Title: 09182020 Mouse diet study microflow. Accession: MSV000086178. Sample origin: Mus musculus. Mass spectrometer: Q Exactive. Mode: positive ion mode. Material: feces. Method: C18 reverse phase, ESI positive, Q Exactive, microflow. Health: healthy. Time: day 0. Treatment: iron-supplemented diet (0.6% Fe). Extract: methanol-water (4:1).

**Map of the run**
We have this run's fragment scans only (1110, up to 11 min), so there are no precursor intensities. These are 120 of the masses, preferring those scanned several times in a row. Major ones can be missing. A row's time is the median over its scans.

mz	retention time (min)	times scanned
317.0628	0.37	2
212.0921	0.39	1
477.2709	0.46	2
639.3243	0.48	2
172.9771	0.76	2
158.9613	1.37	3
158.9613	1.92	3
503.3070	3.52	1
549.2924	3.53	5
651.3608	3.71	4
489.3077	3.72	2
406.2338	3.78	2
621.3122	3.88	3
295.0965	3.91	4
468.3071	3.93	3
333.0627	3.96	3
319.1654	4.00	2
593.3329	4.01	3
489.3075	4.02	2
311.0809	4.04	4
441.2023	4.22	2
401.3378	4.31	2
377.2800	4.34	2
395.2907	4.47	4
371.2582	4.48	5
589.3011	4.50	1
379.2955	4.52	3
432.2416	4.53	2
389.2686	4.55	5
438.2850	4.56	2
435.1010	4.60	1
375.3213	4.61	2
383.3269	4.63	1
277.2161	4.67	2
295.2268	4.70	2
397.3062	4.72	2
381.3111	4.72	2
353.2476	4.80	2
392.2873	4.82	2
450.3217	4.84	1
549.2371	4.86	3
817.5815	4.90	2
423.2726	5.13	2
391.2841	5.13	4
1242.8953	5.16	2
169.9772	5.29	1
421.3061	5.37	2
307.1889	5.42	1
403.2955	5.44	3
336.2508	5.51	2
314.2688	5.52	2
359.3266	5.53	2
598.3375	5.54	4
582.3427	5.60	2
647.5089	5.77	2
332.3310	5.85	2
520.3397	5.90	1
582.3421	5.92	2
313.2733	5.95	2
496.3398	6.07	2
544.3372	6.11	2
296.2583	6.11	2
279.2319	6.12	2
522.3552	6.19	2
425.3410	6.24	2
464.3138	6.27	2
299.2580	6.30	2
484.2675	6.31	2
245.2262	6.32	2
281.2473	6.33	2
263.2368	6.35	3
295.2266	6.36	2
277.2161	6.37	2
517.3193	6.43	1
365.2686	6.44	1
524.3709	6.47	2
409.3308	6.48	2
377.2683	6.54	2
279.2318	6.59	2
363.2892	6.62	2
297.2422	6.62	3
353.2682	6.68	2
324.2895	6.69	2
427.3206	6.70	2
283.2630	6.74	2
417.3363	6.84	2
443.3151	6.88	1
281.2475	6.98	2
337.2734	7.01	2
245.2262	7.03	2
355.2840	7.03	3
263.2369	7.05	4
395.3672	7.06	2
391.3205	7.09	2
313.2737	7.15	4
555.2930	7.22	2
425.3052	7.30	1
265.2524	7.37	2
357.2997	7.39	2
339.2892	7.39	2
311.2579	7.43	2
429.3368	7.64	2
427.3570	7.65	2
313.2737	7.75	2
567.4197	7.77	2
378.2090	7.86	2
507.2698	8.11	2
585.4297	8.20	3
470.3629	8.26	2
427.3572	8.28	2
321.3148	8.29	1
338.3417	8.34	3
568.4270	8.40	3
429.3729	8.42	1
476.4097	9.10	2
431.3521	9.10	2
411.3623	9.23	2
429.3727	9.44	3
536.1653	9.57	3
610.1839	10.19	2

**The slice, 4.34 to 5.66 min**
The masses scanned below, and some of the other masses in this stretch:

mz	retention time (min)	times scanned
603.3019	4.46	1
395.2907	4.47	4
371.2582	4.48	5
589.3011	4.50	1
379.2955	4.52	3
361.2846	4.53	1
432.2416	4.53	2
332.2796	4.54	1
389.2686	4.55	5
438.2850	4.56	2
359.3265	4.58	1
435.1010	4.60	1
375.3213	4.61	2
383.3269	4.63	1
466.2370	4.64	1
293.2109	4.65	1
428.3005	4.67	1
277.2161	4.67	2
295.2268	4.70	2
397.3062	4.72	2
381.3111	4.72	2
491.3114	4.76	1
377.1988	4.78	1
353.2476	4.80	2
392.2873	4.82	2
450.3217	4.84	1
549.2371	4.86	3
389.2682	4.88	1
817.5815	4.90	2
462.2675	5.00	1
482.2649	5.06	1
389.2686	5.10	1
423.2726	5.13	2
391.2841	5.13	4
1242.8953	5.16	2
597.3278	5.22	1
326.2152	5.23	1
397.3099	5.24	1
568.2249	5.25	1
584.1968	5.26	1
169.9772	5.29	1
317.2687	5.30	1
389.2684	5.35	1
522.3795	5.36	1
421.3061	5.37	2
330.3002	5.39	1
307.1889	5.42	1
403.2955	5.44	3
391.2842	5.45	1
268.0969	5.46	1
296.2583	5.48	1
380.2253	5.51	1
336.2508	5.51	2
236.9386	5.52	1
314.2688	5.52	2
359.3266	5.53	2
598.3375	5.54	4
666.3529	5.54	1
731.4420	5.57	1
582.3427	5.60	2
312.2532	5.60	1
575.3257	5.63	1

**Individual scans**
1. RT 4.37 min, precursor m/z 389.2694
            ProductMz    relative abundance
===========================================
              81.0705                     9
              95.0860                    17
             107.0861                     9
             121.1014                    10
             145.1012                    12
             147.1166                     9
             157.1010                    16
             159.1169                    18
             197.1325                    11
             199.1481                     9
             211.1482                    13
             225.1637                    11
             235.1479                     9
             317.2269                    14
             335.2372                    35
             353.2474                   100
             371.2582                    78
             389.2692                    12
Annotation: 3alpha,6beta,7beta,12alpha-Tetrahydroxy-5beta-cholan-24-oic Acid, C24H40O6, [M+H-2H2O]+, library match (level 2). SMILES CC(CCC(=O)O)C1CCC2C3C(O)C(O)C4CC(O)CCC4(C)C3CC(O)C12C Ambiguous: 1beta-Hydroxycholic acid (CC(CCC(=O)O)C1CCC2C3C(O)CC4CC(O)CC(O)C4(C)C3CC(O)C12C) fits too. Belongs to Steroids and steroid derivatives.
Peaks: m/z 389.2692 C24H37O4+ precursor; m/z 371.2582 C24H35O3+; m/z 353.2474 C24H33O2+; m/z 335.2372 C24H31O+; m/z 317.2269 C24H29+; m/z 225.1637 C17H21+; m/z 211.1482 C16H19+; m/z 199.1481 C15H19+; m/z 197.1325 C15H17+; m/z 159.1169 C12H15+; m/z 157.1010 C12H13+; m/z 147.1166 C11H15+; m/z 145.1012 C11H13+; m/z 107.0861 C8H11+; m/z 95.0860 C7H11+

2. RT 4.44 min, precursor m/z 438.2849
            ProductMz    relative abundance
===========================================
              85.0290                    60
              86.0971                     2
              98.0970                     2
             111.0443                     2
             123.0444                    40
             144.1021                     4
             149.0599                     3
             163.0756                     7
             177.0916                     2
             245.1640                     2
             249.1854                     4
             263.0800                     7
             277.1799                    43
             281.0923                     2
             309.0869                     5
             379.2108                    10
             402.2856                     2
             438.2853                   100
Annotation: Level 3: CAR 17:4;O2 | C24H39NO6 | [M+H]+. The places of the oxygens and of any double bond are not determined.
Peaks: m/z 438.2853 C24H40NO6+ precursor; m/z 277.1799 C17H25O3+; m/z 249.1854 C16H25O2+; m/z 163.0756 C10H11O2+; m/z 149.0599 C9H9O2+; m/z 144.1021 C7H14NO2+; m/z 123.0444 C7H7O2+; m/z 85.0290 C4H5O2+

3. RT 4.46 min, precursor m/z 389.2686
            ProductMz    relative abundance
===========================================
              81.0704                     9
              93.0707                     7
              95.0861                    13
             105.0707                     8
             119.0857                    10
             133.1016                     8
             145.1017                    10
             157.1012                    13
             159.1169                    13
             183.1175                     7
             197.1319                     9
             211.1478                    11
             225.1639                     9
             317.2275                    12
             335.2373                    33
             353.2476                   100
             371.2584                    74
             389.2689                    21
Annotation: Composition C24H37O4+; not identified further. Confidence 1.00. Likely class: Steroids and steroid derivatives.
Peaks: m/z 389.2689 C24H37O4+ precursor; m/z 371.2584 C24H35O3+; m/z 353.2476 C24H33O2+; m/z 335.2373 C24H31O+; m/z 317.2275 C24H29+; m/z 225.1639 C17H21+; m/z 211.1478 C16H19+; m/z 183.1175 C14H15+; m/z 159.1169 C12H15+; m/z 157.1012 C12H13+; m/z 145.1017 C11H13+; m/z 133.1016 C10H13+; m/z 119.0857 C9H11+; m/z 105.0707 C8H9+; m/z 95.0861 C7H11+; m/z 93.0707 C7H9+; m/z 81.0704 C6H9+

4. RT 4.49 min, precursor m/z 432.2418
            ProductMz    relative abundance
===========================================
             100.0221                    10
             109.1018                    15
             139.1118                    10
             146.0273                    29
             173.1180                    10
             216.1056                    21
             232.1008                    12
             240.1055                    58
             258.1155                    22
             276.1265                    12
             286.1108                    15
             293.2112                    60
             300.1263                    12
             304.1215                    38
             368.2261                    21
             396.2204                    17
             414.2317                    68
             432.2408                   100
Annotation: C21H38NO6S+; most likely C21H37NO6S as [M+H]+. No structure assigned. This scan alone may not settle the call. Confidence 0.82.
Peaks: m/z 432.2408 C21H38NO6S+ precursor; m/z 414.2317 C21H36NO5S+; m/z 396.2204 C21H34NO4S+; m/z 368.2261 C20H34NO3S+; m/z 304.1215 C13H22NO5S+; m/z 300.1263 C14H22NO4S+; m/z 293.2112 C18H29O3+; m/z 286.1108 C13H20NO4S+; m/z 276.1265 C12H22NO4S+; m/z 240.1055 C12H18NO2S+; m/z 232.1008 C10H18NO3S+; m/z 216.1056 C10H18NO2S+; m/z 173.1180 C9H17O3+; m/z 146.0273 C5H8NO2S+; m/z 139.1118 C9H15O+; m/z 109.1018 C8H13+; m/z 100.0221 C4H6NS+

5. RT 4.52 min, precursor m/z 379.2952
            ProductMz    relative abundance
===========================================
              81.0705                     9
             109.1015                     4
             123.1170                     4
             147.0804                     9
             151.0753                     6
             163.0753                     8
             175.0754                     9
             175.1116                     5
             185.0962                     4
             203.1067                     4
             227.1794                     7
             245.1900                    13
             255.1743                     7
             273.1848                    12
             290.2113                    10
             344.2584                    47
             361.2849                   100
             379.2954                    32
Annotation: C22H39N2O3+; most likely C22H38N2O3 as [M+H]+. No structure assigned. Confidence 0.91.
Peaks: m/z 379.2954 C22H39N2O3+ precursor; m/z 361.2849 C22H37N2O2+; m/z 344.2584 C22H34NO2+; m/z 290.2113 C18H28NO2+; m/z 245.1900 C17H25O+; m/z 203.1067 C13H15O2+; m/z 175.1116 C12H15O+; m/z 175.0754 C11H11O2+; m/z 163.0753 C10H11O2+; m/z 151.0753 C9H11O2+; m/z 147.0804 C10H11O+; m/z 81.0705 C6H9+

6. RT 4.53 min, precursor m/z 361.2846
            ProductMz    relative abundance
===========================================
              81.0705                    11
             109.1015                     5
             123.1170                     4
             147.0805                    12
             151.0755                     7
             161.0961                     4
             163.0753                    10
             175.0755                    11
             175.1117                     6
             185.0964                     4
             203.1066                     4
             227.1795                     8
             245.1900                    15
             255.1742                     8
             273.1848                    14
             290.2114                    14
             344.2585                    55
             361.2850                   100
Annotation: Comes out with scan 5, and the two masses fit one molecule, C22H38N2O3, as [M+H]+ there and [M+H-H2O]+ here. The ion is then C22H37N2O2+.
Peaks: m/z 361.2850 C22H37N2O2+ precursor; m/z 344.2585 C22H34NO2+; m/z 290.2114 C18H28NO2+; m/z 273.1848 C18H25O2+; m/z 245.1900 C17H25O+; m/z 227.1795 C17H23+; m/z 203.1066 C13H15O2+; m/z 185.0964 C13H13O+; m/z 175.1117 C12H15O+; m/z 175.0755 C11H11O2+; m/z 163.0753 C10H11O2+; m/z 161.0961 C11H13O+; m/z 151.0755 C9H11O2+; m/z 147.0805 C10H11O+; m/z 123.1170 C9H15+; m/z 109.1015 C8H13+; m/z 81.0705 C6H9+

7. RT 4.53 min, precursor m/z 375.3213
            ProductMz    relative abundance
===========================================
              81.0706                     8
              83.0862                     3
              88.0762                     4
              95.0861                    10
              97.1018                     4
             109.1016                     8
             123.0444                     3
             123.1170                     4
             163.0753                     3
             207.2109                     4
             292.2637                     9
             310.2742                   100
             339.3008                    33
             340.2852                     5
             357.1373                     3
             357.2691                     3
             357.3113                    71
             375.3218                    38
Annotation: C20H43N2O4+; most likely C20H42N2O4 as [M+H]+. No structure assigned. Confidence 0.82.
Peaks: m/z 375.3218 C20H43N2O4+ precursor; m/z 357.3113 C20H41N2O3+; m/z 340.2852 C20H38NO3+; m/z 339.3008 C20H39N2O2+; m/z 310.2742 C19H36NO2+; m/z 292.2637 C19H34NO+; m/z 123.1170 C9H15+; m/z 109.1016 C8H13+; m/z 95.0861 C7H11+; m/z 81.0706 C6H9+

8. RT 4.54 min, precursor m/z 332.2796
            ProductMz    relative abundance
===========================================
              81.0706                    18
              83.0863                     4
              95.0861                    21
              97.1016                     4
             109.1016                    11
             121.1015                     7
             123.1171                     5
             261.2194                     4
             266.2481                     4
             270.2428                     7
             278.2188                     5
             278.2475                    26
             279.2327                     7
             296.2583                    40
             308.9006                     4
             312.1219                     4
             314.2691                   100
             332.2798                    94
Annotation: C18H38NO4+; most likely C18H37NO4 as [M+H]+. No structure assigned. Confidence 0.86.
Peaks: m/z 332.2798 C18H38NO4+ precursor; m/z 314.2691 C18H36NO3+; m/z 296.2583 C18H34NO2+; m/z 279.2327 C18H31O2+; m/z 270.2428 C16H32NO2+; m/z 123.1171 C9H15+; m/z 109.1016 C8H13+; m/z 97.1016 C7H13+; m/z 95.0861 C7H11+; m/z 81.0706 C6H9+

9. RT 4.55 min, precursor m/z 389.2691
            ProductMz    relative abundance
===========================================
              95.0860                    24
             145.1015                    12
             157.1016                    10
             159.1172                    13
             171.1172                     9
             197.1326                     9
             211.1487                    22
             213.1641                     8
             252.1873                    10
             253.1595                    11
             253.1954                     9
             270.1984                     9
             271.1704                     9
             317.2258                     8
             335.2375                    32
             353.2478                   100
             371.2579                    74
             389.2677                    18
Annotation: Composition C24H37O4+; not identified further. Confidence 1.00. Likely class: Steroids and steroid derivatives.
Peaks: m/z 389.2677 C24H37O4+ precursor; m/z 371.2579 C24H35O3+; m/z 353.2478 C24H33O2+; m/z 335.2375 C24H31O+; m/z 271.1704 C18H23O2+; m/z 253.1954 C19H25+; m/z 252.1873 C19H24+•; m/z 213.1641 C16H21+; m/z 211.1487 C16H19+; m/z 197.1326 C15H17+; m/z 171.1172 C13H15+; m/z 159.1172 C12H15+; m/z 157.1016 C12H13+; m/z 145.1015 C11H13+; m/z 95.0860 C7H11+

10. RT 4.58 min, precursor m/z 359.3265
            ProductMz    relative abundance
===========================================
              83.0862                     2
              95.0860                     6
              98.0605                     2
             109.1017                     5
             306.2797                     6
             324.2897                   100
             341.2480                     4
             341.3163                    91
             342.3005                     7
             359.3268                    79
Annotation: C20H43N2O3+; most likely C20H42N2O3 as [M+H]+. No structure assigned. Confidence 0.89.
Possible structures for C20H42N2O3 [M+H]+ (probability): NCCCCNC(=O)CCCCCCCCC(O)CCCCCCO (in silico) 8%; NCCCCNC(=O)CCCCCCCC(O)CCCCCCCO (in silico) 7%; something else 85%
Peaks: m/z 359.3268 C20H43N2O3+ precursor; m/z 342.3005 C20H40NO3+; m/z 341.3163 C20H41N2O2+; m/z 324.2897 C20H38NO2+; m/z 306.2797 C20H36NO+; m/z 109.1017 C8H13+; m/z 95.0860 C7H11+

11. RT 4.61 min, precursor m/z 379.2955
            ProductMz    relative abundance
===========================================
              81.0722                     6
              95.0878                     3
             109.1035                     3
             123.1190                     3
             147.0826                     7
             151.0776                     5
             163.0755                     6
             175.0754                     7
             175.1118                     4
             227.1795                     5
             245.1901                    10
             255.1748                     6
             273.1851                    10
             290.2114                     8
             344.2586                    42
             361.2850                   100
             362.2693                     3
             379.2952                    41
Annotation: Composition C22H39N2O3+; not identified further. Confidence 0.99.
Peaks: m/z 379.2952 C22H39N2O3+ precursor; m/z 361.2850 C22H37N2O2+; m/z 344.2586 C22H34NO2+; m/z 290.2114 C18H28NO2+; m/z 245.1901 C17H25O+; m/z 175.0754 C11H11O2+; m/z 163.0755 C10H11O2+

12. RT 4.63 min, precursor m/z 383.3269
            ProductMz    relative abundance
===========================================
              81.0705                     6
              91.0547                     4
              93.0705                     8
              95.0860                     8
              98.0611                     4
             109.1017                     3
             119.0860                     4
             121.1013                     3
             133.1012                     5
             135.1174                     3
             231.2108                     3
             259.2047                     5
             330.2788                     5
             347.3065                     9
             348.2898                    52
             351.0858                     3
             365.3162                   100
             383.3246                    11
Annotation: C22H43N2O3+; most likely C22H42N2O3 as [M+H]+. No structure assigned. Confidence 0.93.
Peaks: m/z 383.3246 C22H43N2O3+ precursor; m/z 365.3162 C22H41N2O2+; m/z 348.2898 C22H38NO2+; m/z 347.3065 C22H39N2O+; m/z 133.1012 C10H13+; m/z 119.0860 C9H11+; m/z 95.0860 C7H11+; m/z 93.0705 C7H9+; m/z 91.0547 C7H7+; m/z 81.0705 C6H9+

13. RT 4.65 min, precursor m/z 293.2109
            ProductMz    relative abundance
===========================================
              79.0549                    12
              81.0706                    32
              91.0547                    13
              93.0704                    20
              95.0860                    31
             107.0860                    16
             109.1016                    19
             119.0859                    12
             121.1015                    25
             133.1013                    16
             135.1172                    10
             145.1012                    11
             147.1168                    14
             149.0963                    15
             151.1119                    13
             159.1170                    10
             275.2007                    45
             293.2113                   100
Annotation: Composition C18H29O3+; not identified further. Confidence 1.00. Likely class: Fatty Acyls.
Peaks: m/z 293.2113 C18H29O3+ precursor; m/z 275.2007 C18H27O2+; m/z 159.1170 C12H15+; m/z 151.1119 C10H15O+; m/z 149.0963 C10H13O+; m/z 147.1168 C11H15+; m/z 145.1012 C11H13+; m/z 135.1172 C10H15+; m/z 133.1013 C10H13+; m/z 119.0859 C9H11+; m/z 109.1016 C8H13+; m/z 107.0860 C8H11+; m/z 95.0860 C7H11+; m/z 93.0704 C7H9+; m/z 91.0547 C7H7+; m/z 81.0706 C6H9+; m/z 79.0549 C6H7+

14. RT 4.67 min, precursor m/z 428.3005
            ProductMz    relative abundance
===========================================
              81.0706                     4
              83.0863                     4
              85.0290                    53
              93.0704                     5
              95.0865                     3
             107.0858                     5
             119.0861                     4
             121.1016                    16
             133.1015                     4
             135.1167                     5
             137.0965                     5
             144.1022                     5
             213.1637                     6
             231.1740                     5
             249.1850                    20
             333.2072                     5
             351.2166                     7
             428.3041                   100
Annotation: Fragments are those of a acylcarnitine. Mass fits CAR 16:2;O2, C23H41NO6, as [M+H]+.
Peaks: m/z 428.3041 C23H42NO6+ precursor; m/z 351.2166 C20H31O5+; m/z 333.2072 C20H29O4+; m/z 249.1850 C16H25O2+; m/z 213.1637 C16H21+; m/z 144.1022 C7H14NO2+; m/z 137.0965 C9H13O+; m/z 135.1167 C10H15+; m/z 133.1015 C10H13+; m/z 119.0861 C9H11+; m/z 107.0858 C8H11+; m/z 95.0865 C7H11+; m/z 93.0704 C7H9+; m/z 85.0290 C4H5O2+; m/z 83.0863 C6H11+; m/z 81.0706 C6H9+

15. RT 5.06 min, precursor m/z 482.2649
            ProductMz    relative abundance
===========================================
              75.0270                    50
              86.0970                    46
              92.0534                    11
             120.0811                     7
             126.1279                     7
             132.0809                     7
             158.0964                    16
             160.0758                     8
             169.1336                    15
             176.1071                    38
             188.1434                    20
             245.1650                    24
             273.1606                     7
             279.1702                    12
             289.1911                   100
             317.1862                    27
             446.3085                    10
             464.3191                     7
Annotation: Small ions: 169.1336 C9H17N2O+, 158.0964 C11H12N+, 132.0809 C9H10N+, 126.1279 C8H16N+, 120.0811 C8H10N+, 86.0970 C5H12N+. Possible markers: 86.0970 (leucine or isoleucine immonium).

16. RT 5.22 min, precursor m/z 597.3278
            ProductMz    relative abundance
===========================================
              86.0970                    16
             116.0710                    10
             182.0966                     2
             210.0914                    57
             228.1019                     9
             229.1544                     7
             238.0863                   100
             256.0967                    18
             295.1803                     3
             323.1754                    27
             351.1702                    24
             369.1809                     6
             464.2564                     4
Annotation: Small ions: 116.0710 C5H10NO2+, 86.0970 C5H12N+. Possible markers: 86.0970 (leucine or isoleucine immonium). Ranked ion formulas (unconfirmed): C32H45N4O7+ 0.30.

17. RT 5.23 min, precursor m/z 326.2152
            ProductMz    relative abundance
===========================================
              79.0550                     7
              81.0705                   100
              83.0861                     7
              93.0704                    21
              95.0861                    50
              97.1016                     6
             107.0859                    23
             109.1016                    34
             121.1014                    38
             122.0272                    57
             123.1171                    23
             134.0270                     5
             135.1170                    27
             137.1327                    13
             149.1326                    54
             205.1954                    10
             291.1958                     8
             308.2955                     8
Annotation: Tentatively S-farnesylcysteine, CC(C)=CCCC(C)=CCCC(C)=CCSCC(N)C(=O)O (C18H31NO2S, [M+H]+). Confidence 0.69. Likely class: Prenol lipids.
Possible structures for C18H31NO2S [M+H]+ (probability): S-farnesylcysteine, CC(C)=CCCC(C)=CCCC(C)=CCSCC(N)C(=O)O 69%; CC(C)=CCCC(C)=CCCC(C)=CCNC(CS)C(=O)O 8%; something else 23%
Peaks: m/z 205.1954 C15H25+; m/z 149.1326 C11H17+; m/z 137.1327 C10H17+; m/z 135.1170 C10H15+; m/z 134.0270 C4H8NO2S+; m/z 123.1171 C9H15+; m/z 122.0272 C3H8NO2S+; m/z 109.1016 C8H13+; m/z 107.0859 C8H11+; m/z 97.1016 C7H13+; m/z 95.0861 C7H11+; m/z 93.0704 C7H9+; m/z 83.0861 C6H11+; m/z 81.0705 C6H9+; m/z 79.0550 C6H7+

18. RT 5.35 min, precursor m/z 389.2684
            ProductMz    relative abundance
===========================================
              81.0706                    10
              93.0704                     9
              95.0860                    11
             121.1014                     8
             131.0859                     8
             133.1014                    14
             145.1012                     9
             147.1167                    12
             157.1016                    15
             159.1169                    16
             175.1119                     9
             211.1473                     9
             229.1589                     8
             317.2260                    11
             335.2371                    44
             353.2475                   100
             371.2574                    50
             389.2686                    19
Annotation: C24H37O4+; most likely C24H40O6 as [M+H-2H2O]+. No structure assigned. Confidence 0.82. Likely class: Steroids and steroid derivatives.
Possible structures (probability): 3beta,7alpha,12alpha-Trihydroxychol-5-en-24-oic Acid, CC(CCC(=O)O)C1CCC2C3C(O)C=C4CC(O)CCC4(C)C3CC(O)C12C as [M+H-H2O]+ 11%; CC(CCC(=O)O)C1CCC2C3C(O)C(O)C4CC(O)CCC4(C)C3CC(O)C12C as [M+H-2H2O]+ 5%; CC(CCC(=O)O)C1CCC2C3C(=O)C(O)C4CC(O)CCC4(C)C3CCC12C as [M+H-H2O]+ 4%; something else 80%
Peaks: m/z 389.2686 C24H37O4+ precursor; m/z 353.2475 C24H33O2+; m/z 335.2371 C24H31O+; m/z 229.1589 C16H21O+; m/z 175.1119 C12H15O+; m/z 159.1169 C12H15+; m/z 157.1016 C12H13+; m/z 147.1167 C11H15+; m/z 145.1012 C11H13+; m/z 133.1014 C10H13+; m/z 131.0859 C10H11+; m/z 95.0860 C7H11+; m/z 93.0704 C7H9+; m/z 81.0706 C6H9+

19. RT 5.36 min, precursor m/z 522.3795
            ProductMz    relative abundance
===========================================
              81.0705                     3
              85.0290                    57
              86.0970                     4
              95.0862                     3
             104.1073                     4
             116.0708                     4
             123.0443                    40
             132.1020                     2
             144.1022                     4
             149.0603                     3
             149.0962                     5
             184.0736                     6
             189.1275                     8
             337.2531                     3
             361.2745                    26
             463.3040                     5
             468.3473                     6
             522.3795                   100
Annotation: Small ions: 149.0962 C10H13O+, 144.1022 C7H14NO2+, 123.0443 C7H7O2+, 116.0708 C5H10NO2+, 104.1073 C5H14NO+, 95.0862 C7H11+, 86.0970 C5H12N+, 85.0290 C4H5O2+, 81.0705 C6H9+.

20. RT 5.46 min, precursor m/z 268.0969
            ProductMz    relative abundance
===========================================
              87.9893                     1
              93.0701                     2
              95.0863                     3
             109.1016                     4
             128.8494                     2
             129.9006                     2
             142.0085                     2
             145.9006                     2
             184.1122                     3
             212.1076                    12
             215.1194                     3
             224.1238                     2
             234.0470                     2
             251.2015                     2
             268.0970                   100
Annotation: Composition C16H14NO3+; not identified further.

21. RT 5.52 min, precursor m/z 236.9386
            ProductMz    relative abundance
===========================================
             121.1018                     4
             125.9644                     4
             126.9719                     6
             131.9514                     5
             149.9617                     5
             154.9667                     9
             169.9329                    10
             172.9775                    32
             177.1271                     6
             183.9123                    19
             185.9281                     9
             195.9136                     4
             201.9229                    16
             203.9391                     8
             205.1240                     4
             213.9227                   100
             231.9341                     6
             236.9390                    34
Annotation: Reads as inorganic or metal-containing ion. Confidence 0.80.

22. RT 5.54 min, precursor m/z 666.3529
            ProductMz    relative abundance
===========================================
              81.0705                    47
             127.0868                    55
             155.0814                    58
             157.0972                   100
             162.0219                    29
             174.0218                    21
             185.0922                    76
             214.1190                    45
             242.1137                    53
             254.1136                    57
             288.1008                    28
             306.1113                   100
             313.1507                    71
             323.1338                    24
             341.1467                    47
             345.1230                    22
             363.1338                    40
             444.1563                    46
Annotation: Small ions: 157.0972 C7H13N2O2+, 127.0868 C6H11N2O+, 81.0705 C6H9+.

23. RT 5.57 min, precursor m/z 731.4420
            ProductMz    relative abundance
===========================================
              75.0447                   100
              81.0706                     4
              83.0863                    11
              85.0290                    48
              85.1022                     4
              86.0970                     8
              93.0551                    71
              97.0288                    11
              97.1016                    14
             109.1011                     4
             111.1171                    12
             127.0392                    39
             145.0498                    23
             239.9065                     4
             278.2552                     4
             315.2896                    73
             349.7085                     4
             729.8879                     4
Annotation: Ranked ion formulas (unconfirmed): C34H67O16+ 0.70. The first would be C34H66O16 as [M+H]+. Assuming C34H67O16+: fragments: 315.2896 C19H39O3+, 145.0498 C6H9O4+, 127.0392 C6H7O3+, 111.1171 C8H15+, 109.1011 C8H13+, 97.1016 C7H13+, 97.0288 C5H5O2+, 93.0551 C3H9O3+, 85.0290 C4H5O2+, 83.0863 C6H11+, 75.0447 C3H7O2+.

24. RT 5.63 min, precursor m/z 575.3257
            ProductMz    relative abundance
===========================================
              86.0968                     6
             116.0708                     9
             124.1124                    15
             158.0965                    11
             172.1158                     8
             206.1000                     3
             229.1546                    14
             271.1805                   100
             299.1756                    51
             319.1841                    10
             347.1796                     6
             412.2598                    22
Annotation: Small ions: 158.0965 C11H12N+, 124.1124 C8H14N+, 116.0708 C5H10NO2+, 86.0968 C5H12N+. Ranked ion formulas (unconfirmed): C30H47N4O5S+ 0.13.

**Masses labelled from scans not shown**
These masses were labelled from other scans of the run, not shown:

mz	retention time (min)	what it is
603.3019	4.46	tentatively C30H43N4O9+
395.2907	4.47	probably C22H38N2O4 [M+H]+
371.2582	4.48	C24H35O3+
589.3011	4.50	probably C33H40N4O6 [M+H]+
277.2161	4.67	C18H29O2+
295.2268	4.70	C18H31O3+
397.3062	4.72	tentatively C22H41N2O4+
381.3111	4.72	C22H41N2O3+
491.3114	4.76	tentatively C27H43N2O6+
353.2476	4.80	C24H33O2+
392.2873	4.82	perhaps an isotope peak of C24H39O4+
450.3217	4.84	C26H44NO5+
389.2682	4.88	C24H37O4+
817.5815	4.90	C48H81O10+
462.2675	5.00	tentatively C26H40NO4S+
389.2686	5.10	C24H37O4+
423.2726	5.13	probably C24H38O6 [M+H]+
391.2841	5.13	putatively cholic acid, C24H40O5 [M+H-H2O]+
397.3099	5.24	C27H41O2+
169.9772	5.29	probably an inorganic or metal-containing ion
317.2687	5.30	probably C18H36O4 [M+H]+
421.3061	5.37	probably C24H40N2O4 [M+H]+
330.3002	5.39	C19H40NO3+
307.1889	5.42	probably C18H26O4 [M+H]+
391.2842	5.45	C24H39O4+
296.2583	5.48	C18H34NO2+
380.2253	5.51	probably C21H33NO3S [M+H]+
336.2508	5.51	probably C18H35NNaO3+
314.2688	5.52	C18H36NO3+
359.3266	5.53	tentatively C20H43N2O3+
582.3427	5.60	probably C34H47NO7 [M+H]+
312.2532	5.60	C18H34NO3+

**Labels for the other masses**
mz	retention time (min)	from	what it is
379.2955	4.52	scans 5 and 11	probably C22H38N2O3 [M+H]+
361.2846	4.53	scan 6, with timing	probably [M+H-H2O]+ of the molecule that gives 379.2955 (C22H38N2O3)
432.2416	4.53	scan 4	probably C21H37NO6S [M+H]+
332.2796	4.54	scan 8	probably C18H37NO4 [M+H]+
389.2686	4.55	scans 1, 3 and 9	putatively 3alpha,6beta,7beta,12alpha-Tetrahydroxy-5beta-cholan-24-oic Acid or an isomer, C24H40O6 [M+H-2H2O]+
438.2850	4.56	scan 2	CAR 17:4;O2, C24H39NO6 [M+H]+
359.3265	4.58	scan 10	probably C20H42N2O3 [M+H]+
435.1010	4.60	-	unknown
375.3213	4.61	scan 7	probably C20H42N2O4 [M+H]+
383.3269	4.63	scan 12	probably C22H42N2O3 [M+H]+
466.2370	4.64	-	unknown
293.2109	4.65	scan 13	C18H29O3+
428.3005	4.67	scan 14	CAR 16:2;O2, C23H41NO6 [M+H]+
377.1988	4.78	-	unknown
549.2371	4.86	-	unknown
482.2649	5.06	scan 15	unknown
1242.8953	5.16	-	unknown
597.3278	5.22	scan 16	unknown
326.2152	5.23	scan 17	tentatively S-farnesylcysteine, C18H31NO2S [M+H]+
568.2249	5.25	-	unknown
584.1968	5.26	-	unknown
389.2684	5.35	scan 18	probably C24H40O6 [M+H-2H2O]+
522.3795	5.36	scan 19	unknown
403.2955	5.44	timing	probably [M+H-H2O]+ of the molecule that gives 421.3061 (C24H40N2O4)
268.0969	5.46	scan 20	probably C16H14NO3+
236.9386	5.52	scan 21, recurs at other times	probably an inorganic or metal-containing ion (perhaps background, or a peak's tail)
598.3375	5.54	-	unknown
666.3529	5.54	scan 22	unknown
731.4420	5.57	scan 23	unknown
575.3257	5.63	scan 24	unknown

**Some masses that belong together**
- At 4.52 min, 2 masses probably come from one molecule, C22H38N2O3: 379.2955 [M+H]+ and 361.2846 [M+H-H2O]+.
- At 5.37 min, 2 masses probably come from one molecule, C24H40N2O4: 421.3061 [M+H]+ and 403.2955 [M+H-H2O]+.